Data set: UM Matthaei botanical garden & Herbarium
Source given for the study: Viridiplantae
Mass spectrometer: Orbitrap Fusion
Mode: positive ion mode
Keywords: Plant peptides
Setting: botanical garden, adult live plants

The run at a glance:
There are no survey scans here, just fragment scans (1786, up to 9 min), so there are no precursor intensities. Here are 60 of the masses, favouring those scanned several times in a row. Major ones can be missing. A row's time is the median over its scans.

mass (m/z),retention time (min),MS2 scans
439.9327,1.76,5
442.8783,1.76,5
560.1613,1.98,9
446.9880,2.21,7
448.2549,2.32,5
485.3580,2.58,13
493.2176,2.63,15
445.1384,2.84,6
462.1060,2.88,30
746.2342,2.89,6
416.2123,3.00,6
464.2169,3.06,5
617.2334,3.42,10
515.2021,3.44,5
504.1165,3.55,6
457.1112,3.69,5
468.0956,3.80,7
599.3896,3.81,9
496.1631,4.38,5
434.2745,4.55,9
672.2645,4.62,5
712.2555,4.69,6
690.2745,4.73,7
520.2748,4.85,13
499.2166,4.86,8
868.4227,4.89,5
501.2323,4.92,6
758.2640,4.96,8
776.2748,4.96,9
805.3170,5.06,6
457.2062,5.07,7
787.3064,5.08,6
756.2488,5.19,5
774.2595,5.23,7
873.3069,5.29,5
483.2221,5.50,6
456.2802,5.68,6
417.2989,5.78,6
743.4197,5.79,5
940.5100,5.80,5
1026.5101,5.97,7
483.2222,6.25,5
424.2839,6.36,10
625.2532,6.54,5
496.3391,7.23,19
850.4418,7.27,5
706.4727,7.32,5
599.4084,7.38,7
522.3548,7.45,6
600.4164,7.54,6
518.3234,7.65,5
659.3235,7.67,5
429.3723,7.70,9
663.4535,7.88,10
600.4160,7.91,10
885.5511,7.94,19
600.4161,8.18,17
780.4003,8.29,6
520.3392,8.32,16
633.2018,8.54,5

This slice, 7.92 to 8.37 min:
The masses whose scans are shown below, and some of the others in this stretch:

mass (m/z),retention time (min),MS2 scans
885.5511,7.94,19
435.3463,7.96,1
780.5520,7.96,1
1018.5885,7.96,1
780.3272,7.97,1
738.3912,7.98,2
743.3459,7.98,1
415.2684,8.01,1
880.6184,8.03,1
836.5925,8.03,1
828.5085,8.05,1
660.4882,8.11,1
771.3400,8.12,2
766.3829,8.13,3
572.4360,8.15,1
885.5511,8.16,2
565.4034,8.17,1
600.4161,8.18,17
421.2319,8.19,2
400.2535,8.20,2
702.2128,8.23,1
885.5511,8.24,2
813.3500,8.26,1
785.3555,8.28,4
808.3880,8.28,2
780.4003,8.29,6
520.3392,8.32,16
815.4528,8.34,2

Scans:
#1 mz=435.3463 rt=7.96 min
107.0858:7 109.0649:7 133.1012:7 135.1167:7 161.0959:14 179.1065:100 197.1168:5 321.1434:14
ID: Likely formula C27H46O4 ([M+H]+, ion C27H47O4+).
Chance of each structure for C27H46O4 [M+H]+: 3-O-palmitoylloliolide, CCCCCCCCCCCCCCCC(=O)OC1CC(C)(C)C2=CC(=O)OC2(C)C1: 52% | other: 48%

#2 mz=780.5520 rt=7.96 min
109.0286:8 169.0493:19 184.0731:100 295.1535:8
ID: Fragments are those of a phosphatidylcholine. Mass fits PC 36:5, C44H78NO8P, as [M+H]+. Sum composition; the individual chains are not resolved.

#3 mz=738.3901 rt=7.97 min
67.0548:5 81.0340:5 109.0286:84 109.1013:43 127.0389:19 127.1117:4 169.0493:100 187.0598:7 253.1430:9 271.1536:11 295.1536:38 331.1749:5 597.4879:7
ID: Likely formula C34H56O16 ([M+NH4]+, ion C34H60NO16+). Class: Saccharolipids.

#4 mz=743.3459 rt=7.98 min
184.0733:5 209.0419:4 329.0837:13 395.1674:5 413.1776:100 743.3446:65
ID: Elutes with scan 3, and the two masses fit one molecule, C34H56O16, as [M+NH4]+ there and [M+Na]+ here. So this ion is probably C34H56NaO16+.

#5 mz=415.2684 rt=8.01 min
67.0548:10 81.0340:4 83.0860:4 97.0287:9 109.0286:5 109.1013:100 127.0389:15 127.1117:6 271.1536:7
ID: Composition C22H39O7+; not identified further.

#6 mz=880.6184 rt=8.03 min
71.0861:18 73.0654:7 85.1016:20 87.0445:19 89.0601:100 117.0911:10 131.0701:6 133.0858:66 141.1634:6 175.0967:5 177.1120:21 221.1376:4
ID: Likely formula C42H86O17 ([M+NH4]+, ion C42H90NO17+). Class: Organooxygen compounds.

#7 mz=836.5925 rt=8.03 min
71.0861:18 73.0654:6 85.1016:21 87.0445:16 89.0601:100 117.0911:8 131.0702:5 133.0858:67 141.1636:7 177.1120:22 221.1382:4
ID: Likely formula C40H82O16 ([M+NH4]+, ion C40H86NO16+). Class: Organooxygen compounds.
Chance of each structure for C40H82O16 [M+NH4]+: CCCCCCCCCCOCCOCCOCCOCCOCCOCCOCCOCCOCCOCCOCCOCCOCCOCCOCCO: 43% | other: 57%

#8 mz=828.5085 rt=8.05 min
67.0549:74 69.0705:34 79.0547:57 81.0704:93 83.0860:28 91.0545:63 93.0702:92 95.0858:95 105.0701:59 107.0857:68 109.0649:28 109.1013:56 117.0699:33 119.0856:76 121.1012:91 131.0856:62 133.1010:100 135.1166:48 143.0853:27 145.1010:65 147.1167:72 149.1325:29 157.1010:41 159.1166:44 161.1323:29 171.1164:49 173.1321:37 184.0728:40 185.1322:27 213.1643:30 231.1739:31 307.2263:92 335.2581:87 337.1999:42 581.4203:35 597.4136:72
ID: Ion C43H74NO14+; neutral C43H70O14, RDBE 9; structure open.

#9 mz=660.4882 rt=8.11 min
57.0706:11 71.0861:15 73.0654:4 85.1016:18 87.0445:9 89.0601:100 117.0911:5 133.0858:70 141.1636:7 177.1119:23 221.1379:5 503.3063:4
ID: [M+NH4]+ of C32H66O12; a weak lead is CCCCCCCCCCOCCOCCOCCOCCOCCOCCOCCOCCOCCOCCOCCO or something close to it. Class: Organooxygen compounds.

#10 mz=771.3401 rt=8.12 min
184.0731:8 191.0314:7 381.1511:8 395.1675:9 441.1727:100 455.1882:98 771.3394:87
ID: Likely formula C35H56O17 ([M+Na]+, ion C35H56NaO17+).

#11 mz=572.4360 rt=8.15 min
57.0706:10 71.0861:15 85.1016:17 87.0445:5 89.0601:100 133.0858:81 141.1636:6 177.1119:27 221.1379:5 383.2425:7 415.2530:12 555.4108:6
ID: [M+NH4]+ of C28H58O10; a weak lead is CCCCCCCCCCOCCOCCOCCOCCOCCOCCOCCOCCOCCO or something close to it. Class: Organooxygen compounds.

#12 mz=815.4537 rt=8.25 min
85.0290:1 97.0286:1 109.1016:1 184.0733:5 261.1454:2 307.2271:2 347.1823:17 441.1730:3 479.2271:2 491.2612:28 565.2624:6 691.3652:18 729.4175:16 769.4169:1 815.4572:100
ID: Likely formula C43H68O13 ([M+Na]+, ion C43H68NaO13+).

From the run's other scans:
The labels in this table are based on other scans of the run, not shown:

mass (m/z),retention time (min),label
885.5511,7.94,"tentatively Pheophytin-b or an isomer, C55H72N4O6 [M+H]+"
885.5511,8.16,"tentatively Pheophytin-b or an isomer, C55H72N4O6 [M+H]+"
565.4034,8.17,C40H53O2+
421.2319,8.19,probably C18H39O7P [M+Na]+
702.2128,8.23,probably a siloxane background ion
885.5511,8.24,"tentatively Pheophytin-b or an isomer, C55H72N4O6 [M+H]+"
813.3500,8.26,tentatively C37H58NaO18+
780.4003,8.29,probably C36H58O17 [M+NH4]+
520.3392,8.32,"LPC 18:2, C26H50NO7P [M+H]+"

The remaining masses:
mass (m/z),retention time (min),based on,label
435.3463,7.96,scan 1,probably C27H46O4 [M+H]+
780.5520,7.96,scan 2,"PC 36:5, C44H78NO8P [M+H]+"
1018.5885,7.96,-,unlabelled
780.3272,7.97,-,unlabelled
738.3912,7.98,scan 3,probably C34H56O16 [M+NH4]+
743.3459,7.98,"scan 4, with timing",probably [M+Na]+ of the molecule that gives 738.3912 (C34H56O16)
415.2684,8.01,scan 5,C22H39O7+
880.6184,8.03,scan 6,probably C42H86O17 [M+NH4]+
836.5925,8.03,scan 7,probably C40H82O16 [M+NH4]+
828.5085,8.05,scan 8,C43H74NO14+
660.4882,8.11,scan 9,"tentatively CCCCCCCCCCOCCOCCOCCOCCOCCOCCOCCOCCOCCOCCOCCO or an isomer, C32H66O12 [M+NH4]+, usually a lab contaminant"
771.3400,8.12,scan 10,probably C35H56O17 [M+Na]+
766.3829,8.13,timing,probably [M+NH4]+ of the molecule that gives 771.3400 (C35H56O17)
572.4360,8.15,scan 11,"tentatively CCCCCCCCCCOCCOCCOCCOCCOCCOCCOCCOCCOCCO or an isomer, C28H58O10 [M+NH4]+, usually a lab contaminant"
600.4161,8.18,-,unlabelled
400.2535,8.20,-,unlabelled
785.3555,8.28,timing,probably [M+Na]+ of the molecule that gives 780.4003 (C36H58O17)
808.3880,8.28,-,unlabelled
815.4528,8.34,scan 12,probably C43H68O13 [M+Na]+

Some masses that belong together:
- At 7.98 min, 2 masses probably come from one molecule, C34H56O16: 738.3912 [M+NH4]+ and 743.3459 [M+Na]+.
- At 8.12 min, 2 masses probably come from one molecule, C35H56O17: 771.3400 [M+Na]+ and 766.3829 [M+NH4]+.
- At 8.29 min, 2 masses probably come from one molecule, C36H58O17: 780.4003 [M+NH4]+ and 785.3555 [M+Na]+.